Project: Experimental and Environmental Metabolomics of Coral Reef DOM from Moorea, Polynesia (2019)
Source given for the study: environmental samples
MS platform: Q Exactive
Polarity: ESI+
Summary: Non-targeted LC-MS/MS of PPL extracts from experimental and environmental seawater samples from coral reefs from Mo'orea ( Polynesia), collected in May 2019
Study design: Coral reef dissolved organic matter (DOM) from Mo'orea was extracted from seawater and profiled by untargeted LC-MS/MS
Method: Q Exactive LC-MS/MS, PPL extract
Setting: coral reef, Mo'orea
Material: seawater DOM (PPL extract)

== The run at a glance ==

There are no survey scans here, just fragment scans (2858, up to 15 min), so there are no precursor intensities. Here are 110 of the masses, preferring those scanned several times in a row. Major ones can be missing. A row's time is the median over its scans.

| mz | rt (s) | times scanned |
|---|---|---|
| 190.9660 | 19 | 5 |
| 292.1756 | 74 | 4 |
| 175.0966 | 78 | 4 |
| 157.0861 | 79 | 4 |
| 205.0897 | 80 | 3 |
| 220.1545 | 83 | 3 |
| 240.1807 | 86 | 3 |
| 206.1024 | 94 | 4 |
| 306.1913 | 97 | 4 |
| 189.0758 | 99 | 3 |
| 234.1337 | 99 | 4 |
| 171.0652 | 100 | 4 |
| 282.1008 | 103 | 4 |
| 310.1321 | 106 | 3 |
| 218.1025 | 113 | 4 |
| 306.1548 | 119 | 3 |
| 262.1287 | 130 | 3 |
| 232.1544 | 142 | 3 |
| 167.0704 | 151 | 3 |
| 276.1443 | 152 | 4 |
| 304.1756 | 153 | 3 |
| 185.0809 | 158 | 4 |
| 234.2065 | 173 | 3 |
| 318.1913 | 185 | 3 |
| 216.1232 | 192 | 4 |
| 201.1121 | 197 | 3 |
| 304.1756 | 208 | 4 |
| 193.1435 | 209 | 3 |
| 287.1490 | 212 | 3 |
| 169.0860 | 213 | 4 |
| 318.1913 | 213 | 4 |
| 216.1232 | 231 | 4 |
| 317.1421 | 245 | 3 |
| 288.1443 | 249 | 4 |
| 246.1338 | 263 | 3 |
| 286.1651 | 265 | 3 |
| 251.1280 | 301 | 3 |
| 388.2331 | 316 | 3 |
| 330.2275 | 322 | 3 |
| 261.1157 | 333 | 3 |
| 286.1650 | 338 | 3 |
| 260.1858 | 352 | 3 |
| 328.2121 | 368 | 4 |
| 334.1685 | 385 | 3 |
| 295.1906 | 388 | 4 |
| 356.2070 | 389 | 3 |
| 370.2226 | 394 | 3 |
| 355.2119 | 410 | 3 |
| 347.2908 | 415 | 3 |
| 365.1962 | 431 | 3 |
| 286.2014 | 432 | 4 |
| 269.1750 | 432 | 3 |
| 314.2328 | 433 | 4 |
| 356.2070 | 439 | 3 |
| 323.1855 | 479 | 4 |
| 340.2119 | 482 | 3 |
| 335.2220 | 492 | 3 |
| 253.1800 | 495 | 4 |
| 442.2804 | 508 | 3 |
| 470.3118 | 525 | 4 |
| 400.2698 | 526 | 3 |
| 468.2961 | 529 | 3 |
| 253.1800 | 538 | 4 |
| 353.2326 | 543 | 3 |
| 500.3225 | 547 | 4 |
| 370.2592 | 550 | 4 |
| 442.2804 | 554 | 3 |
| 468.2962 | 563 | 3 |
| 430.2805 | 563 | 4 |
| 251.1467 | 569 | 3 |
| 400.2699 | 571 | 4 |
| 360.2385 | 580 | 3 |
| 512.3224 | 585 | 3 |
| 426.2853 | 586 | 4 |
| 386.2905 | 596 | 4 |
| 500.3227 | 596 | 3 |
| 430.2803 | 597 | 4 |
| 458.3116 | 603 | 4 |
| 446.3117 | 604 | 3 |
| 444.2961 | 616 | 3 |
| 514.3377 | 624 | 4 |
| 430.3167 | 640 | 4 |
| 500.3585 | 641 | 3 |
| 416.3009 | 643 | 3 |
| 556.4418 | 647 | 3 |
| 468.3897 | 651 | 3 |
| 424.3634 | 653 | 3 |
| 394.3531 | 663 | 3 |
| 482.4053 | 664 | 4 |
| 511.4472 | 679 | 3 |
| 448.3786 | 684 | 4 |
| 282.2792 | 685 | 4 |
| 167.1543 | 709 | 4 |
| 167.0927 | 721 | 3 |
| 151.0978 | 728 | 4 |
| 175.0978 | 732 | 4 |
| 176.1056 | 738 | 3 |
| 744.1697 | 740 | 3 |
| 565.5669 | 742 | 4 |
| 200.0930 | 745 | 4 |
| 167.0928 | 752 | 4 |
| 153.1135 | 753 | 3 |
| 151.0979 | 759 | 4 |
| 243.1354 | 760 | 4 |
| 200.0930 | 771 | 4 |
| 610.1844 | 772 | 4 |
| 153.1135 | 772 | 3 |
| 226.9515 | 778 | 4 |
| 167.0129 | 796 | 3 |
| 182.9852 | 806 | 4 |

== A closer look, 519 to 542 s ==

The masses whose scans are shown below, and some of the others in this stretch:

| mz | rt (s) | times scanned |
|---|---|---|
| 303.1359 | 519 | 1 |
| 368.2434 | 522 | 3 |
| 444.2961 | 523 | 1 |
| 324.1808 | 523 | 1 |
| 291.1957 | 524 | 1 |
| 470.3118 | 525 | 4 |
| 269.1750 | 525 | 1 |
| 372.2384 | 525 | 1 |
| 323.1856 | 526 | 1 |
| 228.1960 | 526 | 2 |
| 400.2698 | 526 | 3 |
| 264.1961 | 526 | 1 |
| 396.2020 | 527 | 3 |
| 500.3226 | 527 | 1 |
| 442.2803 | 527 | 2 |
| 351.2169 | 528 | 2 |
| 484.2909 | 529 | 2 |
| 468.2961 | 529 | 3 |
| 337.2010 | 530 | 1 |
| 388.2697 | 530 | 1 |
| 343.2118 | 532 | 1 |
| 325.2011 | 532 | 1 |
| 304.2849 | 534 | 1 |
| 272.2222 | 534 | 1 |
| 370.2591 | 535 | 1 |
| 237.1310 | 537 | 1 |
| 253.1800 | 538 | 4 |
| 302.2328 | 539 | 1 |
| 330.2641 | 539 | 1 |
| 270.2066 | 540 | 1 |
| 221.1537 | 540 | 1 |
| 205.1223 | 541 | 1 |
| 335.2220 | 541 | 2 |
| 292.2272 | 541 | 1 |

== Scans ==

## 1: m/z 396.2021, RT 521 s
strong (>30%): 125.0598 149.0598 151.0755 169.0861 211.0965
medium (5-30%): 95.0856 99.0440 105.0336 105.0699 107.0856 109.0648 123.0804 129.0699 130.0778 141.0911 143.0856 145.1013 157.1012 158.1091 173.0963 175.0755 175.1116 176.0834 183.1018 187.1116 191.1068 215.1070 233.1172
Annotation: Ion C20H30NO7+, likely [M+NH4]+ of C20H26O7; structure open.
Fragment ions:
233.1172 C14H17O3+ (C6H13NO4 lost)
215.1070 C14H15O2+ (C6H15NO5 lost)
211.0965 C11H15O4+ (C9H15NO3 lost)
191.1068 C12H15O2+
187.1116 C13H15O+
183.1018 C10H15O3+
175.1116 C12H15O+
175.0755 C11H11O2+
173.0963 C12H13O+
169.0861 C9H13O3+
158.1091 C12H14+•
157.1012 C12H13+
151.0755 C9H11O2+
149.0598 C9H9O2+
145.1013 C11H13+
143.0856 C11H11+
141.0911 C8H13O2+
130.0778 C10H10+•
129.0699 C10H9+
109.0648 C7H9O+
107.0856 C8H11+
105.0699 C8H9+
105.0336 C7H5O+
99.0440 C5H7O2+
95.0856 C7H11+

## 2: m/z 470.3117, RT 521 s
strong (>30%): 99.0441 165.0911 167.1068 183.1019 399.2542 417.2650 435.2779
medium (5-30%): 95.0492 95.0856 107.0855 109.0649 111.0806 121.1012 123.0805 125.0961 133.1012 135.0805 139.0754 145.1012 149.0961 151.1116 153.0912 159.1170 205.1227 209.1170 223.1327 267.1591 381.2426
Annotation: Ion C25H44NO7+, likely [M+NH4]+ of C25H40O7; structure open.
Fragment ions:
417.2650 C25H37O5+ (2 H2O + NH3 lost)
399.2542 C25H35O4+
381.2426 C25H33O3+
267.1591 C15H23O4+
223.1327 C13H19O3+
209.1170 C12H17O3+
205.1227 C13H17O2+
183.1019 C10H15O3+
167.1068 C10H15O2+
159.1170 C12H15+
151.1116 C10H15O+
145.1012 C11H13+
125.0961 C8H13O+
111.0806 C7H11O+
109.0649 C7H9O+
107.0855 C8H11+
99.0441 C5H7O2+
95.0856 C7H11+
95.0492 C6H7O+

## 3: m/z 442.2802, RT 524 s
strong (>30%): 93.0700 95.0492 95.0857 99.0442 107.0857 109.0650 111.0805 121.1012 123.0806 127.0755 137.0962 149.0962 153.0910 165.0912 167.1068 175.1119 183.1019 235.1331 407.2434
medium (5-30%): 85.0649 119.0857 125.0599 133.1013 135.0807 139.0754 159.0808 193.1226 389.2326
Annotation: Ion C23H40NO7+, likely [M+NH4]+ of C23H36O7; structure open.
Fragment ions:
407.2434 C23H35O6+ (H2O + NH3 lost)
389.2326 C23H33O5+ (2 H2O + NH3 lost)
235.1331 C14H19O3+
193.1226 C12H17O2+
183.1019 C10H15O3+
175.1119 C12H15O+
167.1068 C10H15O2+
159.0808 C11H11O+
137.0962 C9H13O+
127.0755 C7H11O2+
119.0857 C9H11+
111.0805 C7H11O+
109.0650 C7H9O+
107.0857 C8H11+
99.0442 C5H7O2+
95.0857 C7H11+
95.0492 C6H7O+
93.0700 C7H9+
85.0649 C5H9O+

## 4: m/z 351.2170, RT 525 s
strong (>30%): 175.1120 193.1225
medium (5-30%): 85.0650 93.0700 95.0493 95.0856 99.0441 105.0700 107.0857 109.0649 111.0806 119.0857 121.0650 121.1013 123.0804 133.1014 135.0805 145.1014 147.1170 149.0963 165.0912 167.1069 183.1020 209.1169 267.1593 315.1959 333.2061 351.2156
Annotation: Composition C20H31O5+; not identified further.
Fragment ions:
351.2156 C20H31O5+ precursor
333.2061 C20H29O4+ (H2O lost)
315.1959 C20H27O3+ (2 H2O lost)
267.1593 C15H23O4+ (C5H8O lost)
209.1169 C12H17O3+ (C8H14O2 lost)
193.1225 C12H17O2+ (C8H14O3 lost)
183.1020 C10H15O3+ (C10H16O2 lost)
175.1120 C12H15O+ (C8H16O4 lost)
167.1069 C10H15O2+ (C10H16O3 lost)
147.1170 C11H15+
145.1014 C11H13+
121.0650 C8H9O+
119.0857 C9H11+
111.0806 C7H11O+
109.0649 C7H9O+
107.0857 C8H11+
105.0700 C8H9+
99.0441 C5H7O2+
95.0856 C7H11+
95.0493 C6H7O+
93.0700 C7H9+
85.0650 C5H9O+

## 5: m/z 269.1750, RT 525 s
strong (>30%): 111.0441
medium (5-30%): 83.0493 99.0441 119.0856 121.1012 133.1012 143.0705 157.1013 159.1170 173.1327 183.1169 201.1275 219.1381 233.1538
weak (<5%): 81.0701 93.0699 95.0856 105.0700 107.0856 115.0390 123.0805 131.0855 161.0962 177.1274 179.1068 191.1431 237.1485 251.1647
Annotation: Composition C15H25O4+; not identified further.
Fragment ions:
233.1538 C15H21O2+ (2 H2O lost)
219.1381 C14H19O2+
201.1275 C14H17O+
183.1169 C14H15+
173.1327 C13H17+
159.1170 C12H15+
157.1013 C12H13+
143.0705 C7H11O3+ (C8H14O lost)
119.0856 C9H11+ (C6H14O4 lost)
111.0441 C6H7O2+ (C9H18O2 lost)
99.0441 C5H7O2+ (C10H18O2 lost)
83.0493 C5H7O+ (C10H18O3 lost)
81.0701 C6H9+ (C9H16O4 lost)

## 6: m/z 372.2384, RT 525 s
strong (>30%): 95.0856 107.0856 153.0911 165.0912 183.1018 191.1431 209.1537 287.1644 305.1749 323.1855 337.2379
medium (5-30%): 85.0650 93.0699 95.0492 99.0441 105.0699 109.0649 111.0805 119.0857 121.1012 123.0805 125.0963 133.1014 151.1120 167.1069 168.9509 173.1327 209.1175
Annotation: Ion C19H34NO6+, likely [M+NH4]+ of C19H30O6; structure open.
Fragment ions:
323.1855 C18H27O5+
305.1749 C18H25O4+
287.1644 C18H23O3+
209.1537 C13H21O2+ (C6H13NO4 lost)
209.1175 C12H17O3+ (C7H17NO3 lost)
191.1431 C13H19O+ (C6H15NO5 lost)
183.1018 C10H15O3+ (C9H19NO3 lost)
173.1327 C13H17+
167.1069 C10H15O2+
151.1120 C10H15O+
125.0963 C8H13O+
119.0857 C9H11+
111.0805 C7H11O+
109.0649 C7H9O+
107.0856 C8H11+
105.0699 C8H9+
99.0441 C5H7O2+
95.0856 C7H11+
95.0492 C6H7O+
93.0699 C7H9+
85.0650 C5H9O+

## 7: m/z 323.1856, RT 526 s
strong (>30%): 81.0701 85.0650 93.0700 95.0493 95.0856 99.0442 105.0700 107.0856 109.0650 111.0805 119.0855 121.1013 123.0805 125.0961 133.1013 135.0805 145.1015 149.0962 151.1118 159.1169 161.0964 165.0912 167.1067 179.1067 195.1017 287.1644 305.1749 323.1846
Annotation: Composition C18H27O5+; not identified further.
Fragment ions:
323.1846 C18H27O5+ precursor
305.1749 C18H25O4+ (H2O lost)
287.1644 C18H23O3+ (2 H2O lost)
195.1017 C11H15O3+ (C7H12O2 lost)
179.1067 C11H15O2+ (C7H12O3 lost)
167.1067 C10H15O2+ (C8H12O3 lost)
161.0964 C11H13O+ (C7H14O4 lost)
159.1169 C12H15+ (C6H12O5 lost)
151.1118 C10H15O+ (C8H12O4 lost)
145.1015 C11H13+ (C7H14O5 lost)
125.0961 C8H13O+ (C10H14O4 lost)
119.0855 C9H11+
111.0805 C7H11O+
109.0650 C7H9O+
107.0856 C8H11+
105.0700 C8H9+
99.0442 C5H7O2+
95.0856 C7H11+
95.0493 C6H7O+
93.0700 C7H9+
85.0650 C5H9O+
81.0701 C6H9+

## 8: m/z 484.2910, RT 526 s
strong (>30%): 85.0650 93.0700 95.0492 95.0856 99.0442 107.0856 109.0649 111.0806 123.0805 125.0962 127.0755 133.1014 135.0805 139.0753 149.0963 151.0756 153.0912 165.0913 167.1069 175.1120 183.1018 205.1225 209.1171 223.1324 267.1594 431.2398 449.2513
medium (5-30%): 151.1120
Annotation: Ion C25H42NO8+, likely [M+NH4]+ of C25H38O8; structure open.
Fragment ions:
267.1594 C15H23O4+
223.1324 C13H19O3+
209.1171 C12H17O3+
205.1225 C13H17O2+
183.1018 C10H15O3+
175.1120 C12H15O+
167.1069 C10H15O2+
151.1120 C10H15O+
151.0756 C9H11O2+
127.0755 C7H11O2+
125.0962 C8H13O+
111.0806 C7H11O+
109.0649 C7H9O+
107.0856 C8H11+
99.0442 C5H7O2+
95.0856 C7H11+
95.0492 C6H7O+
93.0700 C7H9+
85.0650 C5H9O+

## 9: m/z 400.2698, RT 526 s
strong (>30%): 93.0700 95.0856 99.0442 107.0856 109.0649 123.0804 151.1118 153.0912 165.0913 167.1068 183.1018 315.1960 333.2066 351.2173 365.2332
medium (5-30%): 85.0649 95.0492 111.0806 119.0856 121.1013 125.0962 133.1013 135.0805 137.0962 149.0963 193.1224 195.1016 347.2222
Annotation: Composition C21H38NO6+; not identified further.
Fragment ions:
365.2332 C21H33O5+ (H2O + NH3 lost)
351.2173 C20H31O5+
347.2222 C21H31O4+ (2 H2O + NH3 lost)
333.2066 C20H29O4+
315.1960 C20H27O3+
195.1016 C11H15O3+
193.1224 C12H17O2+
183.1018 C10H15O3+
167.1068 C10H15O2+
151.1118 C10H15O+
137.0962 C9H13O+
125.0962 C8H13O+
119.0856 C9H11+
111.0806 C7H11O+
109.0649 C7H9O+
107.0856 C8H11+
99.0442 C5H7O2+
95.0856 C7H11+
95.0492 C6H7O+
93.0700 C7H9+
85.0649 C5H9O+

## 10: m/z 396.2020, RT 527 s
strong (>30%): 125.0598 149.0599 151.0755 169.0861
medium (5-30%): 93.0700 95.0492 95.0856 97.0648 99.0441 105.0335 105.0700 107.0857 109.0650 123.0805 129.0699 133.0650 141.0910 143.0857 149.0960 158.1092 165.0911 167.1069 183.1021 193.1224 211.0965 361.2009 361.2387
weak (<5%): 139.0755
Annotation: Ion C20H30NO7+, likely [M+NH4]+ of C20H26O7; structure open.
Fragment ions:
211.0965 C11H15O4+ (C9H15NO3 lost)
193.1224 C12H17O2+
183.1021 C10H15O3+
169.0861 C9H13O3+
167.1069 C10H15O2+
151.0755 C9H11O2+
149.0599 C9H9O2+
143.0857 C11H11+
141.0910 C8H13O2+
133.0650 C9H9O+
129.0699 C10H9+
109.0650 C7H9O+
107.0857 C8H11+
105.0700 C8H9+
105.0335 C7H5O+
99.0441 C5H7O2+
97.0648 C6H9O+
95.0856 C7H11+
95.0492 C6H7O+
93.0700 C7H9+

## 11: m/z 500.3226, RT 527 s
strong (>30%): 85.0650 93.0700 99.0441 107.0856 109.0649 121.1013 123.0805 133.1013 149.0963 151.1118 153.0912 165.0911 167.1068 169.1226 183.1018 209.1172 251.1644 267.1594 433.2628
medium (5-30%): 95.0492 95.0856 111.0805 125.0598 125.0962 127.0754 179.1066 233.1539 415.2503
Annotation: Ion C26H46NO8+, likely [M+NH4]+ of C26H42O8; structure open.
Fragment ions:
267.1594 C15H23O4+
251.1644 C15H23O3+
233.1539 C15H21O2+
209.1172 C12H17O3+
183.1018 C10H15O3+
179.1066 C11H15O2+
169.1226 C10H17O2+
167.1068 C10H15O2+
151.1118 C10H15O+
127.0754 C7H11O2+
125.0962 C8H13O+
111.0805 C7H11O+
109.0649 C7H9O+
107.0856 C8H11+
99.0441 C5H7O2+
95.0856 C7H11+
95.0492 C6H7O+
93.0700 C7H9+
85.0650 C5H9O+

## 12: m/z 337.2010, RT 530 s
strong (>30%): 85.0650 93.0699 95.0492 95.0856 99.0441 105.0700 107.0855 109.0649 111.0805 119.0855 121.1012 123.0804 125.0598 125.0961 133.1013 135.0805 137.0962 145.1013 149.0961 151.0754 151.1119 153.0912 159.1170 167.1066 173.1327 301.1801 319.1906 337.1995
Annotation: Comes out with scan 6, and the two masses fit one molecule, C19H30O6, as [M+NH4]+ there and [M+H-H2O]+ here. So this ion is probably C19H29O5+.
Fragment ions:
337.1995 C19H29O5+ precursor
319.1906 C19H27O4+ (H2O lost)
301.1801 C19H25O3+ (2 H2O lost)
173.1327 C13H17+ (C6H12O5 lost)
167.1066 C10H15O2+ (C9H14O3 lost)
159.1170 C12H15+ (C7H14O5 lost)
151.1119 C10H15O+ (C9H14O4 lost)
151.0754 C9H11O2+ (C10H18O3 lost)
145.1013 C11H13+ (C8H16O5 lost)
137.0962 C9H13O+
125.0961 C8H13O+
119.0855 C9H11+
111.0805 C7H11O+
109.0649 C7H9O+
107.0855 C8H11+
105.0700 C8H9+
99.0441 C5H7O2+
95.0856 C7H11+
95.0492 C6H7O+
93.0699 C7H9+
85.0650 C5H9O+

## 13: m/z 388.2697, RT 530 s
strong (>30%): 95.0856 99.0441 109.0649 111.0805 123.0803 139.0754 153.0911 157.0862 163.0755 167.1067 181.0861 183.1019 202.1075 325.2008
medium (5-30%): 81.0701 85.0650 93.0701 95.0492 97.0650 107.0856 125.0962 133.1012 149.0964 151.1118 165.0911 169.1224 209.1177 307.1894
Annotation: Composition C20H38NO6+; not identified further.
Fragment ions:
325.2008 C18H29O5+
209.1177 C12H17O3+
202.1075 C9H16NO4+ (C11H22O2 lost)
183.1019 C10H15O3+
181.0861 C10H13O3+
169.1224 C10H17O2+
167.1067 C10H15O2+
163.0755 C10H11O2+
157.0862 C8H13O3+
151.1118 C10H15O+
125.0962 C8H13O+
111.0805 C7H11O+
109.0649 C7H9O+
107.0856 C8H11+
99.0441 C5H7O2+
97.0650 C6H9O+
95.0856 C7H11+
95.0492 C6H7O+
93.0701 C7H9+
85.0650 C5H9O+
81.0701 C6H9+

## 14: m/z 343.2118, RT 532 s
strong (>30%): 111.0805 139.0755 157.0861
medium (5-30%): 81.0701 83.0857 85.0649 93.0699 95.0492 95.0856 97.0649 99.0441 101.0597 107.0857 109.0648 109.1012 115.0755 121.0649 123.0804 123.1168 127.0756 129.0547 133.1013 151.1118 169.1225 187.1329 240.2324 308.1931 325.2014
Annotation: Composition C18H31O6+; not identified further.
Fragment ions:
325.2014 C18H29O5+ (H2O lost)
187.1329 C10H19O3+ (C8H12O3 lost)
169.1225 C10H17O2+ (C8H14O4 lost)
157.0861 C8H13O3+ (C10H18O3 lost)
151.1118 C10H15O+ (C8H16O5 lost)
129.0547 C6H9O3+
127.0756 C7H11O2+
123.1168 C9H15+
121.0649 C8H9O+
115.0755 C6H11O2+
111.0805 C7H11O+
109.1012 C8H13+
109.0648 C7H9O+
107.0857 C8H11+
101.0597 C5H9O2+
99.0441 C5H7O2+
97.0649 C6H9O+
95.0856 C7H11+
95.0492 C6H7O+
93.0699 C7H9+
85.0649 C5H9O+
83.0857 C6H11+
81.0701 C6H9+

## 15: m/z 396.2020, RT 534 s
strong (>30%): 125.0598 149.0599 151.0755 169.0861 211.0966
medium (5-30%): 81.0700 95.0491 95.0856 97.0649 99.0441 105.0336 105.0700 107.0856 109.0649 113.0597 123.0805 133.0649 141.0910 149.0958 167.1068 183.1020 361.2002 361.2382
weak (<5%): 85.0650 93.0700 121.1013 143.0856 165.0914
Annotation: Ion C20H30NO7+, likely [M+NH4]+ of C20H26O7; structure open.
Fragment ions:
211.0966 C11H15O4+ (C9H15NO3 lost)
183.1020 C10H15O3+
169.0861 C9H13O3+
167.1068 C10H15O2+
151.0755 C9H11O2+
149.0599 C9H9O2+
143.0856 C11H11+
141.0910 C8H13O2+
133.0649 C9H9O+
113.0597 C6H9O2+
109.0649 C7H9O+
107.0856 C8H11+
105.0700 C8H9+
105.0336 C7H5O+
99.0441 C5H7O2+
97.0649 C6H9O+
95.0856 C7H11+
95.0491 C6H7O+
93.0700 C7H9+
85.0650 C5H9O+
81.0700 C6H9+

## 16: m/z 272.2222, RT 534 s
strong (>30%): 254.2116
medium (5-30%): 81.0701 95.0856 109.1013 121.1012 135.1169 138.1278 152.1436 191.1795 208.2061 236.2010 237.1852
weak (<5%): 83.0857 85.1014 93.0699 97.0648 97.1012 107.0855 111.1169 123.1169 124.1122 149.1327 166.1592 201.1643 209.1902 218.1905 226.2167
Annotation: Ion C15H30NO3+, likely [M+H]+ of C15H29NO3; structure open.
Fragment ions:
254.2116 C15H28NO2+ (H2O lost)
237.1852 C15H25O2+ (H2O + NH3 lost)
236.2010 C15H26NO+ (2 H2O lost)
226.2167 C14H28NO+ (CH2O2 lost)
209.1902 C14H25O+ (CH5NO2 lost)
208.2061 C14H26N+ (CH2O2 + H2O lost)
191.1795 C14H23+
166.1592 C11H20N+ (C4H10O3 lost)
152.1436 C10H18N+ (C5H12O3 lost)
138.1278 C9H16N+ (C6H14O3 lost)
135.1169 C10H15+
109.1013 C8H13+ (C7H17NO3 lost)
95.0856 C7H11+ (C8H19NO3 lost)
83.0857 C6H11+ (C9H19NO3 lost)
81.0701 C6H9+ (C9H21NO3 lost)
Chance of each structure for C15H29NO3 [M+H]+:
15-amino-15-oxopentadecanoic acid, NC(=O)CCCCCCCCCCCCCC(=O)O (in silico): 16%
not listed: 84%

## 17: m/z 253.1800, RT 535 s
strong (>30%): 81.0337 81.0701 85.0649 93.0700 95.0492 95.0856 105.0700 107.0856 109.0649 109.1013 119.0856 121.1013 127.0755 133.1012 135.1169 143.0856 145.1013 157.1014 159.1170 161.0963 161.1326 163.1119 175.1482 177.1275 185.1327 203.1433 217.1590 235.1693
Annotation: Composition C15H25O3+; not identified further.
Fragment ions:
235.1693 C15H23O2+ (H2O lost)
217.1590 C15H21O+ (2 H2O lost)
203.1433 C14H19O+
185.1327 C14H17+
177.1275 C12H17O+ (C3H8O2 lost)
175.1482 C13H19+ (C2H6O3 lost)
163.1119 C11H15O+ (C4H10O2 lost)
161.1326 C12H17+ (C3H8O3 lost)
159.1170 C12H15+
157.1014 C12H13+
135.1169 C10H15+ (C5H10O3 lost)
127.0755 C7H11O2+ (C8H14O lost)
119.0856 C9H11+ (C6H14O3 lost)
109.1013 C8H13+ (C7H12O3 lost)
109.0649 C7H9O+ (C8H16O2 lost)
107.0856 C8H11+ (C7H14O3 lost)
105.0700 C8H9+ (C7H16O3 lost)
95.0856 C7H11+ (C8H14O3 lost)
95.0492 C6H7O+ (C9H18O2 lost)
93.0700 C7H9+ (C8H16O3 lost)
85.0649 C5H9O+ (C10H16O2 lost)
81.0701 C6H9+ (C9H16O3 lost)
81.0337 C5H5O+ (C10H20O2 lost)

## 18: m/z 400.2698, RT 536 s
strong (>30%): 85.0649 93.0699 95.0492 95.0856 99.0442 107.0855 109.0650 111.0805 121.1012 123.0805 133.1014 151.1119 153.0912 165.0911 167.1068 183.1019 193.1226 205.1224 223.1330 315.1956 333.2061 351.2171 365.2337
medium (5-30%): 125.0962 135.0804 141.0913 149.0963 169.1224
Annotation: Composition C21H38NO6+; not identified further.
Fragment ions:
365.2337 C21H33O5+ (H2O + NH3 lost)
351.2171 C20H31O5+
333.2061 C20H29O4+
315.1956 C20H27O3+
223.1330 C13H19O3+ (C8H19NO3 lost)
205.1224 C13H17O2+
193.1226 C12H17O2+
183.1019 C10H15O3+
169.1224 C10H17O2+
167.1068 C10H15O2+
151.1119 C10H15O+
141.0913 C8H13O2+
125.0962 C8H13O+
111.0805 C7H11O+
109.0650 C7H9O+
107.0855 C8H11+
99.0442 C5H7O2+
95.0856 C7H11+
95.0492 C6H7O+
93.0699 C7H9+
85.0649 C5H9O+

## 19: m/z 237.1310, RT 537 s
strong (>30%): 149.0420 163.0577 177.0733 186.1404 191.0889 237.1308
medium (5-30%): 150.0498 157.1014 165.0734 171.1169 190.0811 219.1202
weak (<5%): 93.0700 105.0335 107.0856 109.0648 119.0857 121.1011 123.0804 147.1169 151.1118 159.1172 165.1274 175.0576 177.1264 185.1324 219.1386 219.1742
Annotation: Composition C14H21OS+; not identified further.
Fragment ions:
237.1308 C14H21OS+ precursor
219.1202 C14H19S+ (H2O lost)
191.0889 C12H15S+ (C2H6O lost)
190.0811 C12H14S+•
186.1404 C14H18+•
177.0733 C11H13S+ (C3H8O lost)
175.0576 C11H11S+
171.1169 C13H15+
165.0734 C10H13S+ (C4H8O lost)
163.0577 C10H11S+ (C4H10O lost)
157.1014 C12H13+
150.0498 C9H10S+•
149.0420 C9H9S+ (C5H12O lost)
109.0648 C7H9O+ (C7H12S lost)

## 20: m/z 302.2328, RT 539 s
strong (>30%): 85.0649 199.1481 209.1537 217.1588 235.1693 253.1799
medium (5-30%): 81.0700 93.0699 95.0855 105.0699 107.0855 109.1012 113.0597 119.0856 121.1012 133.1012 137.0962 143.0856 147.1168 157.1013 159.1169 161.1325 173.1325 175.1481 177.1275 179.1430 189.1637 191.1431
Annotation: Composition C16H32NO4+; not identified further.
Fragment ions:
253.1799 C15H25O3+
235.1693 C15H23O2+
217.1588 C15H21O+
209.1537 C13H21O2+
199.1481 C15H19+
191.1431 C13H19O+
189.1637 C14H21+
175.1481 C13H19+
173.1325 C13H17+
161.1325 C12H17+
159.1169 C12H15+
157.1013 C12H13+
147.1168 C11H15+
143.0856 C11H11+
137.0962 C9H13O+
119.0856 C9H11+
113.0597 C6H9O2+ (C10H23NO2 lost)
109.1012 C8H13+ (C8H19NO4 lost)
107.0855 C8H11+
105.0699 C8H9+
95.0855 C7H11+
93.0699 C7H9+
85.0649 C5H9O+
81.0700 C6H9+

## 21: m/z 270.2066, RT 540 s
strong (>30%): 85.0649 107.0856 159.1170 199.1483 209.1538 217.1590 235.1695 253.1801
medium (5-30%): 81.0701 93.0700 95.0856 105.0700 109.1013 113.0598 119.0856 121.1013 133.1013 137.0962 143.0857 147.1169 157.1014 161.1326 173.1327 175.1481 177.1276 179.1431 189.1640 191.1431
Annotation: Ion C15H28NO3+, likely [M+NH4]+ of C15H24O3; structure open.
Fragment ions:
253.1801 C15H25O3+ (NH3 lost)
235.1695 C15H23O2+ (H2O + NH3 lost)
217.1590 C15H21O+ (2 H2O + NH3 lost)
209.1538 C13H21O2+ (C2H7NO lost)
199.1483 C15H19+
191.1431 C13H19O+
189.1640 C14H21+
179.1431 C12H19O+ (C3H9NO2 lost)
177.1276 C12H17O+
175.1481 C13H19+
173.1327 C13H17+
161.1326 C12H17+
159.1170 C12H15+
157.1014 C12H13+
147.1169 C11H15+
143.0857 C11H11+
137.0962 C9H13O+ (C6H15NO2 lost)
119.0856 C9H11+
113.0598 C6H9O2+ (C9H19NO lost)
109.1013 C8H13+ (C7H15NO3 lost)
107.0856 C8H11+ (C7H17NO3 lost)
105.0700 C8H9+
95.0856 C7H11+ (C8H17NO3 lost)
93.0700 C7H9+ (C8H19NO3 lost)
85.0649 C5H9O+ (C10H19NO2 lost)
81.0701 C6H9+ (C9H19NO3 lost)

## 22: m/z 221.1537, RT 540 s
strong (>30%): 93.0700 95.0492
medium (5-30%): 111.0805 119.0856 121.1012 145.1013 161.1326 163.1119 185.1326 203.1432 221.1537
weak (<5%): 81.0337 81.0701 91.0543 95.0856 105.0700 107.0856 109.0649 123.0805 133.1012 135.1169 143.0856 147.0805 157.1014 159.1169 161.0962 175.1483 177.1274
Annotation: Composition C14H21O2+; not identified further.
Fragment ions:
221.1537 C14H21O2+ precursor
203.1432 C14H19O+ (H2O lost)
185.1326 C14H17+ (2 H2O lost)
177.1274 C12H17O+ (C2H4O lost)
163.1119 C11H15O+ (C3H6O lost)
161.1326 C12H17+ (C2H4O2 lost)
147.0805 C10H11O+ (C4H10O lost)
145.1013 C11H13+ (C3H8O2 lost)
119.0856 C9H11+ (C5H10O2 lost)
111.0805 C7H11O+ (C7H10O lost)
105.0700 C8H9+ (C6H12O2 lost)
95.0492 C6H7O+ (C8H14O lost)
93.0700 C7H9+ (C7H12O2 lost)
81.0337 C5H5O+ (C9H16O lost)

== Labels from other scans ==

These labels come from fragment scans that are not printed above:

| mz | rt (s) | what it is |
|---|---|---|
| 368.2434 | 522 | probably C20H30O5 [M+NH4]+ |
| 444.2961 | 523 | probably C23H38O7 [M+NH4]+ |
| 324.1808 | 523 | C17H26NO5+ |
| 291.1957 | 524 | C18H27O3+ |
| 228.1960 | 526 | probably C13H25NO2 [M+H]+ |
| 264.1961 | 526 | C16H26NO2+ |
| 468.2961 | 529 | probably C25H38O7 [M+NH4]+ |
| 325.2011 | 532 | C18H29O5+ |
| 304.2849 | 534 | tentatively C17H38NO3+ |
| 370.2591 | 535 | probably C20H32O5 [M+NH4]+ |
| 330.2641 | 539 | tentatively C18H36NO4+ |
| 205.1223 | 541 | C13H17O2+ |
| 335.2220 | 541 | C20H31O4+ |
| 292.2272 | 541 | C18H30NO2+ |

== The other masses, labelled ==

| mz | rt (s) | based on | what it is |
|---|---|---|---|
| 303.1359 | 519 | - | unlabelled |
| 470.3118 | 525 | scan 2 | probably C25H40O7 [M+NH4]+ |
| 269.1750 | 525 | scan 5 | C15H25O4+ |
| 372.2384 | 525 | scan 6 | probably C19H30O6 [M+NH4]+ |
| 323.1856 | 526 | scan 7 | C18H27O5+ |
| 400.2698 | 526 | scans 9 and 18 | C21H38NO6+ |
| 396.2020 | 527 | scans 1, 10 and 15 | probably C20H26O7 [M+NH4]+ |
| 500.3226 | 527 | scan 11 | probably C26H42O8 [M+NH4]+ |
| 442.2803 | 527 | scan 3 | probably C23H36O7 [M+NH4]+ |
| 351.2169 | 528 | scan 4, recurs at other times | C20H31O5+ (perhaps background, or a peak's tail) |
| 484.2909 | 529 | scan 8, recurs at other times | probably C25H38O8 [M+NH4]+ (perhaps background, or a peak's tail) |
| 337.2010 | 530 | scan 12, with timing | probably [M+H-H2O]+ of the molecule that gives 372.2384 (C19H30O6) |
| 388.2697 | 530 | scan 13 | C20H38NO6+ |
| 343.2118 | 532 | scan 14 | C18H31O6+ |
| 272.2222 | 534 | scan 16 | probably C15H29NO3 [M+H]+ |
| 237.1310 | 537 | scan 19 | C14H21OS+ |
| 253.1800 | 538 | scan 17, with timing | probably [M+H]+ of the molecule that gives 270.2066 (C15H24O3) |
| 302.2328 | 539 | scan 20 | C16H32NO4+ |
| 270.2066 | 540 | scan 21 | probably C15H24O3 [M+NH4]+ |
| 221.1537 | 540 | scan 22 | C14H21O2+ |

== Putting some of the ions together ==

- At 525 s, 2 masses probably come from one molecule, C19H30O6: 372.2384 [M+NH4]+ and 337.2010 [M+H-H2O]+.
- At 540 s, 2 masses probably come from one molecule, C15H24O3: 270.2066 [M+NH4]+ and 253.1800 [M+H]+.